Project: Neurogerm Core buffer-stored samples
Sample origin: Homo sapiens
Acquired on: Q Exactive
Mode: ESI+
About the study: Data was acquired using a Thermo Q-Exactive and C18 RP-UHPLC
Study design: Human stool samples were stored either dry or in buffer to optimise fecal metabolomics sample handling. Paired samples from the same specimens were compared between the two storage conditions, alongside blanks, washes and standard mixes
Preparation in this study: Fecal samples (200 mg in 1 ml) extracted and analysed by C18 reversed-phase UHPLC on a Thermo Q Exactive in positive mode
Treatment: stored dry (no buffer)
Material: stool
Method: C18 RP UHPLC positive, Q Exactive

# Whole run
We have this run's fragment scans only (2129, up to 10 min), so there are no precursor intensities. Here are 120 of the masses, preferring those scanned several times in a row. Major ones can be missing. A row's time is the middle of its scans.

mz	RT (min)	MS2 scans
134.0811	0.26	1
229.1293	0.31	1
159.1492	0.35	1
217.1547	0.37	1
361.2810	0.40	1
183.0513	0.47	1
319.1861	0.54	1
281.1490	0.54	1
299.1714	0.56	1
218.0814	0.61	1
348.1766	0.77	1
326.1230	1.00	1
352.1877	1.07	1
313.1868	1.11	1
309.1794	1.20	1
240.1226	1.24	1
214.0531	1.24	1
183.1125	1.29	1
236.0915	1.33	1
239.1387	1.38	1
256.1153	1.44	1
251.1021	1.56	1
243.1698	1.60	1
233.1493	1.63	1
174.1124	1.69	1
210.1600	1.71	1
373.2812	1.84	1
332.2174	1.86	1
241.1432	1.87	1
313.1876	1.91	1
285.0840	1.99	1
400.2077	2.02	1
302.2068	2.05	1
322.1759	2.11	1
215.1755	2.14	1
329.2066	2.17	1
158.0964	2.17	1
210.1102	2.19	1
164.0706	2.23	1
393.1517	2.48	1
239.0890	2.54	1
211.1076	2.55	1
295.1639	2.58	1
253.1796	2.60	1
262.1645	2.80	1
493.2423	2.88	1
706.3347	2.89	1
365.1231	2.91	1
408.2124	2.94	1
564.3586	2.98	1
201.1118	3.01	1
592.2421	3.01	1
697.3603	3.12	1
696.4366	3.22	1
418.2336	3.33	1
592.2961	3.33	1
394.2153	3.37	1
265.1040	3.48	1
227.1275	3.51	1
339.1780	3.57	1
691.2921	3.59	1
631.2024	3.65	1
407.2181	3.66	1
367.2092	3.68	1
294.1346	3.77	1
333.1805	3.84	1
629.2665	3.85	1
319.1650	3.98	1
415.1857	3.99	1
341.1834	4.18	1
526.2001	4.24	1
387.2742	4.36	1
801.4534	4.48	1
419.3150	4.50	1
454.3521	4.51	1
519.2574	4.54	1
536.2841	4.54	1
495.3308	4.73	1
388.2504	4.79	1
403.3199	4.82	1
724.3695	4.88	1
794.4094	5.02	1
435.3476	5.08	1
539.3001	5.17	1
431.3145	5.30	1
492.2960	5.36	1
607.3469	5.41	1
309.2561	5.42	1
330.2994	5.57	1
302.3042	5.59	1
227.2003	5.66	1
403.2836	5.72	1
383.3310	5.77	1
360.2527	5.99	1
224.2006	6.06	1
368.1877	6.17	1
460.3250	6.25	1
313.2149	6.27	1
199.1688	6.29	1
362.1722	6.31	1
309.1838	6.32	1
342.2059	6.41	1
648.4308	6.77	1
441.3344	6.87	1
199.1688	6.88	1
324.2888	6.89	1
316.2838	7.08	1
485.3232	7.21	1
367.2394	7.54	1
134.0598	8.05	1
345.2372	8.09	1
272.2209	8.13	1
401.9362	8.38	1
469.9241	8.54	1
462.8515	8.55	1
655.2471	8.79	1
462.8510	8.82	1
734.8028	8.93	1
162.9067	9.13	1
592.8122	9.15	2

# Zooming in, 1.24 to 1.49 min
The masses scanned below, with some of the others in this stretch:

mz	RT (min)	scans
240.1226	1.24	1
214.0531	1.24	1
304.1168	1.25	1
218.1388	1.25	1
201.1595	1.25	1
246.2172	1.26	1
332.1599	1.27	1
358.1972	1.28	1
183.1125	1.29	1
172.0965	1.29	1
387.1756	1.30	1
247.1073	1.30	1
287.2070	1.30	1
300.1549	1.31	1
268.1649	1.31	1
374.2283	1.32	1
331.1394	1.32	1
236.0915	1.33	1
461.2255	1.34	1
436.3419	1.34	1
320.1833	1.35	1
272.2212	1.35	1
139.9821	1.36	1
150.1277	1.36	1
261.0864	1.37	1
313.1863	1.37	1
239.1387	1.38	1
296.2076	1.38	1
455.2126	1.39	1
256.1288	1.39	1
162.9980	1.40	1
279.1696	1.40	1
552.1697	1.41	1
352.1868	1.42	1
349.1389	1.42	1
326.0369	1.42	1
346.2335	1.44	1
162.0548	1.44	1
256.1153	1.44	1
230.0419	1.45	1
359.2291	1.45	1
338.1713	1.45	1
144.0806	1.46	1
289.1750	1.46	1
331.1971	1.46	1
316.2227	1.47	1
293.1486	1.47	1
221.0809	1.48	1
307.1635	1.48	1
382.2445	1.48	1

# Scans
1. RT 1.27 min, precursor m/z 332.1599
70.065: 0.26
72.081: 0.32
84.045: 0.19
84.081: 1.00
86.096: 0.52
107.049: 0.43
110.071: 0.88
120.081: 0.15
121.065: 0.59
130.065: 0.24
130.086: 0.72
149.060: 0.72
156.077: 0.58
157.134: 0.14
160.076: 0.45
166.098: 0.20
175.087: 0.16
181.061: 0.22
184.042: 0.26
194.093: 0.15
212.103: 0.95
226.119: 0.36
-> Formula candidates: C17H22N3O4+ 0.74. The first would be C17H21N3O4 as [M+H]+. If C17H22N3O4+: assigned ions: 226.119 C10H16N3O3+, 212.103 C9H14N3O3+, 194.093 C9H12N3O2+, 181.061 C8H9N2O3+, 175.087 C10H11N2O+, 166.098 C8H12N3O+, 160.076 C10H10NO+, 157.134 C8H17N2O+, 156.077 C6H10N3O2+, 149.060 C9H9O2+, 130.086 C6H12NO2+, 130.065 C9H8N+, 121.065 C8H9O+, 120.081 C8H10N+, 110.071 C5H8N3+, 107.049 C7H7O+, 86.096 C5H12N+, 84.081 C5H10N+, 84.045 C4H6NO+, 72.081 C4H10N+, 70.065 C4H8N+. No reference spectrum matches.

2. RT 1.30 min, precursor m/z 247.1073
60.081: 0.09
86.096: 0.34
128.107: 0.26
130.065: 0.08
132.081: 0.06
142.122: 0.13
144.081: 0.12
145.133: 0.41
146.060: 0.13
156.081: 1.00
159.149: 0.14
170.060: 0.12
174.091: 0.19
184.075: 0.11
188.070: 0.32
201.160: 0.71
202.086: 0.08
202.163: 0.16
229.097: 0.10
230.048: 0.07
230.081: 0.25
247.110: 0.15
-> Likely formula C13H14N2O3 ([M+H]+, ion C13H15N2O3+). Estimated probability 0.91.
Annotated peaks:
247.110: C13H15N2O3+ (precursor)
230.081: C13H12NO3+ (loss of NH3)
229.097: C13H13N2O2+ (loss of H2O)
202.086: C12H12NO2+ (loss of CH3NO)
188.070: C11H10NO2+ (loss of C2H5NO)
184.075: C12H10NO+ (loss of CH5NO2)
174.091: C11H12NO+ (loss of C2H3NO2)
170.060: C11H8NO+ (loss of C2H7NO2)
156.081: C11H10N+ (loss of C2H5NO3)
146.060: C9H8NO+
144.081: C10H10N+
132.081: C9H10N+
130.065: C9H8N+
60.081: C3H10N+
Structure candidates for C13H14N2O3 [M+H]+, most likely first:
O=C(O)C1Cc2c([nH]c3ccccc23)C(CO)N1: 0.20
something else: 0.80

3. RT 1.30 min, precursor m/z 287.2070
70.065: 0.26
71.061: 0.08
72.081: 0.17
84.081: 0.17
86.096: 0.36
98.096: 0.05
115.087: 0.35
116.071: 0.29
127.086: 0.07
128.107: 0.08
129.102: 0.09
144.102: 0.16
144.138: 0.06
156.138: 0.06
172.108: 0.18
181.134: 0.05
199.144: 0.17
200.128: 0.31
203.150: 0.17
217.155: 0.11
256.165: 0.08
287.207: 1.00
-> Likely formula C13H26N4O3 ([M+H]+, ion C13H27N4O3+). Estimated probability 0.76. Class: Carboxylic acids and derivatives.
Annotated peaks:
287.207: C13H27N4O3+ (precursor)
256.165: C12H22N3O3+ (loss of CH5N)
217.155: C10H21N2O3+ (loss of C3H6N2)
203.150: C8H19N4O2+ (loss of C5H8O)
200.128: C10H18NO3+ (loss of C3H9N3)
199.144: C10H19N2O2+ (loss of C3H8N2O)
181.134: C10H17N2O+
172.108: C7H14N3O2+
156.138: C9H18NO+
144.138: C8H18NO+
144.102: C7H14NO2+
129.102: C6H13N2O+
128.107: C7H14NO+
127.086: C6H11N2O+
116.071: C5H10NO2+
115.087: C5H11N2O+
98.096: C6H12N+
86.096: C5H12N+
84.081: C5H10N+
72.081: C4H10N+
71.061: C3H7N2+
70.065: C4H8N+
Structure candidates for C13H26N4O3 [M+H]+, most likely first:
CCCCC(=O)NC(CCCNC(=NC)NC)C(=O)O (in silico): 0.10
something else: 0.90

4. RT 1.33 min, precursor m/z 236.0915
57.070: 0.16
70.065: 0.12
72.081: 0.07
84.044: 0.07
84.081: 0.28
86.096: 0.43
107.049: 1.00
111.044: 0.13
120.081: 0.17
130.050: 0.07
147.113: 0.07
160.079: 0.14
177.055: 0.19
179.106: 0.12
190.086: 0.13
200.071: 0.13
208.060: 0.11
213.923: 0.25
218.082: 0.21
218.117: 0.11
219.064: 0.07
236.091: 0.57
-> Likely formula C12H13NO4 ([M+H]+, ion C12H14NO4+). Estimated probability 0.82.
Annotated peaks:
236.091: C12H14NO4+ (precursor)
208.060: C10H10NO4+ (loss of C2H4)
200.071: C12H10NO2+ (loss of 2 H2O)
190.086: C11H12NO2+ (loss of CH2O2)
177.055: C10H9O3+ (loss of C2H5NO)
130.050: C5H8NO3+
120.081: C8H10N+
111.044: C6H7O2+
107.049: C7H7O+
84.081: C5H10N+
84.044: C4H6NO+
72.081: C4H10N+
70.065: C4H8N+
57.070: C4H9+
Structure candidates for C12H13NO4 [M+H]+, most likely first:
O=C(O)C1CCC(=O)N1Cc1ccccc1O: 0.06
O=C(O)C1CCC(=O)N1Cc1ccc(O)cc1: 0.04
(4-hydroxyphenyl)methyl (2S)-5-oxopyrrolidine-2-carboxylate, O=C1CCC(C(=O)OCc2ccc(O)cc2)N1: 0.03
something else: 0.87

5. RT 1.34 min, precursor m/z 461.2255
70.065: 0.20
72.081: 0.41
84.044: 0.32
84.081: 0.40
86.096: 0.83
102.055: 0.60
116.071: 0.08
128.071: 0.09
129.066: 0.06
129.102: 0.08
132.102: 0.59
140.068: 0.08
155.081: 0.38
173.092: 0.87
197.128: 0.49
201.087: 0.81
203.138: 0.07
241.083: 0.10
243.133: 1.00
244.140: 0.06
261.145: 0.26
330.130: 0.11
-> Likely formula C19H32N4O9 ([M+H]+, ion C19H33N4O9+). Estimated probability 0.99. Class: Polypeptides.
Annotated peaks:
330.130: C13H20N3O7+
261.145: C11H21N2O5+
243.133: C11H19N2O4+
241.083: C10H13N2O5+
203.138: C9H19N2O3+
201.087: C8H13N2O4+
197.128: C10H17N2O2+
173.092: C7H13N2O3+
155.081: C7H11N2O2+
132.102: C6H14NO2+
129.102: C6H13N2O+
129.066: C5H9N2O2+
128.071: C6H10NO2+
116.071: C5H10NO2+
102.055: C4H8NO2+
86.096: C5H12N+
84.081: C5H10N+
84.044: C4H6NO+
72.081: C4H10N+
70.065: C4H8N+

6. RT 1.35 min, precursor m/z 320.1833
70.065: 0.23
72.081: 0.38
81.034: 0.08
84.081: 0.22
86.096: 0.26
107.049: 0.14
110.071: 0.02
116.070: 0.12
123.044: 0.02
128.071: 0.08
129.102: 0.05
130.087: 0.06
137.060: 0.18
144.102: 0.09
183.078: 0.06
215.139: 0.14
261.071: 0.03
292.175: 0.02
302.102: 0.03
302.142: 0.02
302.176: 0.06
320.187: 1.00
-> Small ions: 144.102 C7H14NO2+, 130.087 C6H12NO2+, 129.102 C6H13N2O+, 128.071 C6H10NO2+, 123.044 C7H7O2+, 116.070 C5H10NO2+, 110.071 C5H8N3+, 107.049 C7H7O+, 86.096 C5H12N+, 84.081 C5H10N+, 81.034 C5H5O+, 72.081 C4H10N+, 70.065 C4H8N+. Often a marker: 86.096 (leucine or isoleucine immonium), 84.081 (lysine or pipecolate immonium), 70.065 (proline immonium); isomers are possible. Formula candidates: C14H22N7O2+ 0.19. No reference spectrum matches.

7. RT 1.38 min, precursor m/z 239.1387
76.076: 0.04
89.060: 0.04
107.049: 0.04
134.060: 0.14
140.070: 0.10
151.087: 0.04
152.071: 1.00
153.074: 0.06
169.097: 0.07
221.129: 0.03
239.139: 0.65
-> Likely formula C12H18N2O3 ([M+H]+, ion C12H19N2O3+). Estimated probability 0.97. Class: Pyridines and derivatives.
Annotated peaks:
239.139: C12H19N2O3+ (precursor)
169.097: C8H13N2O2+ (loss of C4H6O)
152.071: C8H10NO2+ (loss of C4H9NO)
140.070: C7H10NO2+ (loss of C5H9NO)
134.060: C8H8NO+
Structure candidates for C12H18N2O3 [M+H]+, most likely first:
CCCC(=O)NCc1c(CO)cnc(C)c1O (in silico): 0.07
Cc1ncc(CO)c(CNC(=O)C(C)C)c1O: 0.05
something else: 0.88

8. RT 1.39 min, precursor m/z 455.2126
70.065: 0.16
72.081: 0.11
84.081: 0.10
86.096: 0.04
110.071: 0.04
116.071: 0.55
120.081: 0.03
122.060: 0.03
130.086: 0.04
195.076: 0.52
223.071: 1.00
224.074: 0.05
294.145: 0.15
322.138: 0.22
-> Ion formula probably C20H31N4O8+. This spectrum alone may not be enough to confirm it. Estimated probability 0.58.
Annotated peaks:
322.138: C15H20N3O5+
294.145: C14H20N3O4+
223.071: C10H11N2O4+
195.076: C9H11N2O3+
116.071: C5H10NO2+
84.081: C5H10N+
72.081: C4H10N+
70.065: C4H8N+
Structure candidates for C20H32N4O9 [M+H-H2O]+, most likely first:
CC(C)C(NC(=O)C1CCCN1C(=O)C(CCC(=O)O)NC(=O)C(N)CCC(=O)O)C(=O)O (in silico): 0.10
something else: 0.90

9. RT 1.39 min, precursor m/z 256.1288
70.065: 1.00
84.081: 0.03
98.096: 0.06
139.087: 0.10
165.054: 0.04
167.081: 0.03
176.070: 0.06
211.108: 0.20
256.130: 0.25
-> Composition C11H18N3O4+; not identified further. Estimated probability 0.90.
Annotated peaks:
256.130: C11H18N3O4+ (precursor)
211.108: C10H15N2O3+ (loss of CH3NO)
176.070: C10H10NO2+
139.087: C7H11N2O+
98.096: C6H12N+
70.065: C4H8N+

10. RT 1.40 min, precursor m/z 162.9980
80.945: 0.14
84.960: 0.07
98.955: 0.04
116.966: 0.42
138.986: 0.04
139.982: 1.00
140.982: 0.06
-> Reads as inorganic or metal-containing ion. Estimated probability 0.80.

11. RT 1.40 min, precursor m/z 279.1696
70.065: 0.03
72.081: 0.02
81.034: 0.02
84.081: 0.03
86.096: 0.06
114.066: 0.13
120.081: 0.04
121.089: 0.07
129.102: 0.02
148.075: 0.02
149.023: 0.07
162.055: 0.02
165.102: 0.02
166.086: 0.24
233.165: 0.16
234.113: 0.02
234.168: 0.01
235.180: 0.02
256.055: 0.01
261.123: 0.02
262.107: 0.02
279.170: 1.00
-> Ion formula probably C15H23N2O3+. Estimated probability 0.82.
Annotated peaks:
279.170: C15H23N2O3+ (precursor)
235.180: C14H23N2O+ (loss of CO2)
234.113: C13H16NO3+ (loss of C2H7N)
233.165: C14H21N2O+ (loss of CH2O2)
166.086: C9H12NO2+
165.102: C9H13N2O+
162.055: C9H8NO2+
149.023: C8H5O3+
148.075: C9H10NO+
129.102: C6H13N2O+
121.089: C8H11N+•
120.081: C8H10N+
86.096: C5H12N+
84.081: C5H10N+
81.034: C5H5O+
72.081: C4H10N+
70.065: C4H8N+

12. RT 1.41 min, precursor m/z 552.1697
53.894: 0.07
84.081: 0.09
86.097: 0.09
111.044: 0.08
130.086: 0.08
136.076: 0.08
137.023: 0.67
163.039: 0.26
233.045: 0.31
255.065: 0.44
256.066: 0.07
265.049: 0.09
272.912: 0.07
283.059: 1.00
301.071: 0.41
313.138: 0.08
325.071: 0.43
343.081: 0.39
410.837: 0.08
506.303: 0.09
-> Likely formula C25H26O13 ([M+NH4]+, ion C25H30NO13+). Estimated probability 0.83.
Annotated peaks:
343.081: C18H15O7+
325.071: C18H13O6+
301.071: C16H13O6+
283.059: C16H11O5+
265.049: C16H9O4+
255.065: C15H11O4+
233.045: C12H9O5+
163.039: C9H7O3+
137.023: C7H5O3+
111.044: C6H7O2+

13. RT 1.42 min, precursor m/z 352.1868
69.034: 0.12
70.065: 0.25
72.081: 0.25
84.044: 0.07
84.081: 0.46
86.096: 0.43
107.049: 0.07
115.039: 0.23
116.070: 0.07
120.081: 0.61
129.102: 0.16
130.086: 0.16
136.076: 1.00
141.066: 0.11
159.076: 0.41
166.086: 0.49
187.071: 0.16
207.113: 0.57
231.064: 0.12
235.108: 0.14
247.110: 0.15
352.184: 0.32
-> Likely formula C17H25N3O5 ([M+H]+, ion C17H26N3O5+). Estimated probability 0.90.
Annotated peaks:
352.184: C17H26N3O5+ (precursor)
247.110: C16H13N3+•
235.108: C12H15N2O3+
207.113: C11H15N2O2+
187.071: C7H11N2O4+
166.086: C9H12NO2+
159.076: C6H11N2O3+
141.066: C6H9N2O2+
136.076: C8H10NO+
130.086: C6H12NO2+
129.102: C6H13N2O+
120.081: C8H10N+
116.070: C5H10NO2+
115.039: C5H7O3+
107.049: C7H7O+
86.096: C5H12N+
84.081: C5H10N+
84.044: C4H6NO+
72.081: C4H10N+
70.065: C4H8N+
69.034: C4H5O+
Structure candidates for C17H25N3O5 [M+H]+, most likely first:
Ala-Tyr-Val, CC(N)C(=O)NC(Cc1ccc(O)cc1)C(=O)NC(C(=O)O)C(C)C: 0.07
Tyr-Ala-Val, CC(NC(=O)C(N)Cc1ccc(O)cc1)C(=O)NC(C(=O)O)C(C)C: 0.04
something else: 0.89

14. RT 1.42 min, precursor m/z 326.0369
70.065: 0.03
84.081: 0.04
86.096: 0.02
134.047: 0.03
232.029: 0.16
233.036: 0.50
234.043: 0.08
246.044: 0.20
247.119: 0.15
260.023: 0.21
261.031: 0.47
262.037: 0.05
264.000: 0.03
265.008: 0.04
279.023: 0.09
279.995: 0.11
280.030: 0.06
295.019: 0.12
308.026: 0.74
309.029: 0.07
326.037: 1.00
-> [M+H]+ of C11H11N5O3S2, probably Urothion, CSc1c(C(O)CO)sc2nc3nc(N)[nH]c(=O)c3nc12. Estimated probability 0.77.
Annotated peaks:
326.037: C11H12N5O3S2+ (precursor)
308.026: C11H10N5O2S2+ (loss of H2O)
295.019: C10H9N5O2S2+•
279.995: C9H6N5O2S2+ (loss of C2H6O)
279.023: C10H9N5OS2+•
264.000: C9H6N5OS2+ (loss of C2H6O2)
261.031: C10H7N5O2S+•
260.023: C10H6N5O2S+
246.044: C10H8N5OS+ (loss of CH4O2S)
233.036: C9H7N5OS+•
232.029: C9H6N5OS+ (loss of C2H6O2S)
70.065: C4H8N+
Structure candidates for C11H11N5O3S2 [M+H]+, most likely first:
Urothion, CSc1c(C(O)CO)sc2nc3nc(N)[nH]c(=O)c3nc12: 0.77
something else: 0.23

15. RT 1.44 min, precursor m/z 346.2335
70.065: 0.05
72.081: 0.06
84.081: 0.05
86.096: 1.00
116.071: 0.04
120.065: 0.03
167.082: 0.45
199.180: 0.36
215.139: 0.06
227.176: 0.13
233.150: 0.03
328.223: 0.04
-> Likely formula C16H31N3O5 ([M+H]+, ion C16H32N3O5+). Estimated probability 0.96.
Annotated peaks:
328.223: C16H30N3O4+ (loss of H2O)
227.176: C12H23N2O2+
215.139: C10H19N2O3+
199.180: C11H23N2O+
167.082: C8H11N2O2+
116.071: C5H10NO2+
86.096: C5H12N+
84.081: C5H10N+
72.081: C4H10N+
70.065: C4H8N+

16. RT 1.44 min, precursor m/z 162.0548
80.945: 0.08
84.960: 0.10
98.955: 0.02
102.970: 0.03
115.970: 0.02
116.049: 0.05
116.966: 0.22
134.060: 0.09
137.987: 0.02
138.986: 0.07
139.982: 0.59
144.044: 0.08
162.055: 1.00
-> Reads as magnesium adduct ion (MgC3H12N3OS+). Estimated probability 0.56.

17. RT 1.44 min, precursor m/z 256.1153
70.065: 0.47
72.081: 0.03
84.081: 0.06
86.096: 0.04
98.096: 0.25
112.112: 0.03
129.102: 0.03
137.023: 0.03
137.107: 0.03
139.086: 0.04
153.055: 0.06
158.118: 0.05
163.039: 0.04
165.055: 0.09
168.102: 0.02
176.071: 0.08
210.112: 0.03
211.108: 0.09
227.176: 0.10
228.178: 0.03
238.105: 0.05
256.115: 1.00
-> Losses from the precursor: H2O to 238.105. Small ions: 158.118 C8H16NO2+, 137.107 C8H13N2+, 112.112 C7H14N+, 98.096 C6H12N+, 86.096 C5H12N+, 84.081 C5H10N+, 72.081 C4H10N+, 70.065 C4H8N+. Often a marker: 70.065 (proline immonium); isomers are possible. Formula candidates: C10H19NNaO5+ 0.11. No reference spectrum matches.

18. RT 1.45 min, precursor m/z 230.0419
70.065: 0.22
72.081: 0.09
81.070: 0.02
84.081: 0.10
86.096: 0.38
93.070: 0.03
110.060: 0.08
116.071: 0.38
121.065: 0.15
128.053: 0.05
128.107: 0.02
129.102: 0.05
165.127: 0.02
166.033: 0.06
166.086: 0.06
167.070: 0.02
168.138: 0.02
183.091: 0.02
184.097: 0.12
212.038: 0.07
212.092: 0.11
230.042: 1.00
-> Composition C10H9NNaO4+; not identified further. Another ion of the same compound would help confirm this.

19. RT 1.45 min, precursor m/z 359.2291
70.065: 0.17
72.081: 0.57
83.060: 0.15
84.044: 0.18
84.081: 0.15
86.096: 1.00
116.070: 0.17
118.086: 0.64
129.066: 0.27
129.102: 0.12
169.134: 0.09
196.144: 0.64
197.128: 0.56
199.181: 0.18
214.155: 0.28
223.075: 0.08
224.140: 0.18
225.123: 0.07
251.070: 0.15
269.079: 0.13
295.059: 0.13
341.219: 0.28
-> Likely formula C16H30N4O5 ([M+H]+, ion C16H31N4O5+). Estimated probability 0.98.
Annotated peaks:
341.219: C16H29N4O4+ (loss of H2O)
225.123: C11H17N2O3+
224.140: C11H18N3O2+
214.155: C10H20N3O2+
199.181: C11H23N2O+
197.128: C10H17N2O2+
196.144: C10H18N3O+
169.134: C9H17N2O+
129.102: C6H13N2O+
129.066: C5H9N2O2+
118.086: C5H12NO2+
116.070: C5H10NO2+
86.096: C5H12N+
84.081: C5H10N+
84.044: C4H6NO+
83.060: C4H7N2+
72.081: C4H10N+
70.065: C4H8N+
Structure candidates for C16H30N4O5 [M+H]+, most likely first:
Gln-Leu-Val, CC(C)CC(NC(=O)C(N)CCC(N)=O)C(=O)NC(C(=O)O)C(C)C: 0.08
Gln-Ile-Val, CCC(C)C(NC(=O)C(N)CCC(N)=O)C(=O)NC(C(=O)O)C(C)C: 0.08
something else: 0.84

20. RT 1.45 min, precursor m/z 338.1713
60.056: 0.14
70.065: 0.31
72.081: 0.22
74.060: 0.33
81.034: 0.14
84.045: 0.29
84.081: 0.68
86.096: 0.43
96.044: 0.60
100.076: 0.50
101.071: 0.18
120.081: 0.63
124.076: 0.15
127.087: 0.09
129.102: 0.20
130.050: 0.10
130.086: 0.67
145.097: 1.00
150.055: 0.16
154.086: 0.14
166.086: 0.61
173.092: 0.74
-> Tentatively Thr-Ala-Phe, CC(NC(=O)C(N)C(C)O)C(=O)NC(Cc1ccccc1)C(=O)O or a related isomer (C16H23N3O5, [M+H]+). Estimated probability 0.51.
Annotated peaks:
173.092: C7H13N2O3+
166.086: C9H12NO2+
154.086: C8H12NO2+
150.055: C8H8NO2+
145.097: C6H13N2O2+
130.086: C6H12NO2+
130.050: C5H8NO3+
129.102: C6H13N2O+
127.087: C6H11N2O+
124.076: C7H10NO+
120.081: C8H10N+
101.071: C4H9N2O+
100.076: C5H10NO+
96.044: C5H6NO+
86.096: C5H12N+
84.081: C5H10N+
84.045: C4H6NO+
81.034: C5H5O+
74.060: C3H8NO+
72.081: C4H10N+
70.065: C4H8N+
Structure candidates for C16H23N3O5 [M+H]+, most likely first:
Thr-Ala-Phe, CC(NC(=O)C(N)C(C)O)C(=O)NC(Cc1ccccc1)C(=O)O: 0.27
Ala-Thr-Phe, CC(N)C(=O)NC(C(=O)NC(Cc1ccccc1)C(=O)O)C(C)O: 0.05
something else: 0.68

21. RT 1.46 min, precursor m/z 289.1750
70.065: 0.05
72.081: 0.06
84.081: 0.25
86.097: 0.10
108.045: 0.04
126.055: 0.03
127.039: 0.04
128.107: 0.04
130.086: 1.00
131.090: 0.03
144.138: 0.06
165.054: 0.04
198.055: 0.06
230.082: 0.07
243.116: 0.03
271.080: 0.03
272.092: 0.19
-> Likely formula C13H24N2O5 ([M+H]+, ion C13H25N2O5+). Estimated probability 0.82. Class: Carboxylic acids and derivatives.
Annotated peaks:
144.138: C8H18NO+
130.086: C6H12NO2+
128.107: C7H14NO+
108.045: C6H6NO+
86.097: C5H12N+
84.081: C5H10N+
72.081: C4H10N+
70.065: C4H8N+

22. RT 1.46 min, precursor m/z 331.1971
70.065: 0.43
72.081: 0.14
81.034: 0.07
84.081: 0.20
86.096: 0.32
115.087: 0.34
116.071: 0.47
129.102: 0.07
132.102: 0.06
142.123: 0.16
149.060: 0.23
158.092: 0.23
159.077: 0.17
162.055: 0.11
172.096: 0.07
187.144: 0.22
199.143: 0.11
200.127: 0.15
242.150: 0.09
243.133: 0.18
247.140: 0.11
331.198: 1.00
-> Likely formula C14H26N4O5 ([M+H]+, ion C14H27N4O5+). Estimated probability 0.76.
Annotated peaks:
331.198: C14H27N4O5+ (precursor)
247.140: C9H19N4O4+ (loss of C5H8O)
243.133: C11H19N2O4+ (loss of C3H8N2O)
242.150: C11H20N3O3+ (loss of C3H7NO2)
199.143: C10H19N2O2+
187.144: C9H19N2O2+
172.096: C8H14NO3+
162.055: C9H8NO2+
159.077: C6H11N2O3+
158.092: C6H12N3O2+
149.060: C9H9O2+
142.123: C8H16NO+
132.102: C6H14NO2+
129.102: C6H13N2O+
116.071: C5H10NO2+
115.087: C5H11N2O+
86.096: C5H12N+
84.081: C5H10N+
81.034: C5H5O+
72.081: C4H10N+
70.065: C4H8N+

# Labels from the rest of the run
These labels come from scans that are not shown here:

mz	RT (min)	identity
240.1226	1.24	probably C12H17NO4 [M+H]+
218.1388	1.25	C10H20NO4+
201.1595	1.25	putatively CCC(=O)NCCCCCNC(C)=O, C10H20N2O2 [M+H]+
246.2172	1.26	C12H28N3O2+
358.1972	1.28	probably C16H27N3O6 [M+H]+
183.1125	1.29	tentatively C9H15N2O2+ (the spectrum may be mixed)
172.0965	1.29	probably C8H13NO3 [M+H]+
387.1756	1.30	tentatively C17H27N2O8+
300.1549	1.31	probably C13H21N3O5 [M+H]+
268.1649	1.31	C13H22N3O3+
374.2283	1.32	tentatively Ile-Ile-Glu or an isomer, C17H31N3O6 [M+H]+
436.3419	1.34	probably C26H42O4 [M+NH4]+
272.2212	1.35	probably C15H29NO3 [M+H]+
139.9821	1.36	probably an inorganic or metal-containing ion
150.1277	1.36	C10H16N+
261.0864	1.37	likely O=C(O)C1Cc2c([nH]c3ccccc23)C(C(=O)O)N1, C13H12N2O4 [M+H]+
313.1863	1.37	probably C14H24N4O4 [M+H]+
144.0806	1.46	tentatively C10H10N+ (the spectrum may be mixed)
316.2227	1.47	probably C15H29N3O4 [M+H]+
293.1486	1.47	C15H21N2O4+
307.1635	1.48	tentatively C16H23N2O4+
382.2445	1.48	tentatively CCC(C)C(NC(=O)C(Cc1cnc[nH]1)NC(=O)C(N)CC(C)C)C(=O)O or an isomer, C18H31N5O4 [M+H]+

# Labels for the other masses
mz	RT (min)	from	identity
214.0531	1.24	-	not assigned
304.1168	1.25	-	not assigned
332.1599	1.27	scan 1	not assigned
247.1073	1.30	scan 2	probably C13H14N2O3 [M+H]+
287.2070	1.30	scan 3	probably C13H26N4O3 [M+H]+
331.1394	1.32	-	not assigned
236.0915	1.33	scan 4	probably C12H13NO4 [M+H]+
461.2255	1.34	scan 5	probably C19H32N4O9 [M+H]+
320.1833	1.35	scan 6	not assigned
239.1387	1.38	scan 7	probably C12H18N2O3 [M+H]+
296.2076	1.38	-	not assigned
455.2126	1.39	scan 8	tentatively C20H31N4O8+
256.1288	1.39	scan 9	C11H18N3O4+
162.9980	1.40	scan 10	probably an inorganic or metal-containing ion
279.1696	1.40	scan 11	tentatively C15H23N2O3+
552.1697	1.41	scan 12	probably C25H26O13 [M+NH4]+
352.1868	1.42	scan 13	probably C17H25N3O5 [M+H]+
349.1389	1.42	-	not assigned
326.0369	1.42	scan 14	likely Urothion, C11H11N5O3S2 [M+H]+
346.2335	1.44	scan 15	probably C16H31N3O5 [M+H]+
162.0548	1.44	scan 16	probably a magnesium adduct ion
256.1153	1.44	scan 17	not assigned
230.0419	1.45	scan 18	probably C10H9NNaO4+
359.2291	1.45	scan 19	probably C16H30N4O5 [M+H]+
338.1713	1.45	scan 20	tentatively Thr-Ala-Phe or an isomer, C16H23N3O5 [M+H]+
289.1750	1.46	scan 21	probably C13H24N2O5 [M+H]+
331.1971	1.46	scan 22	probably C14H26N4O5 [M+H]+
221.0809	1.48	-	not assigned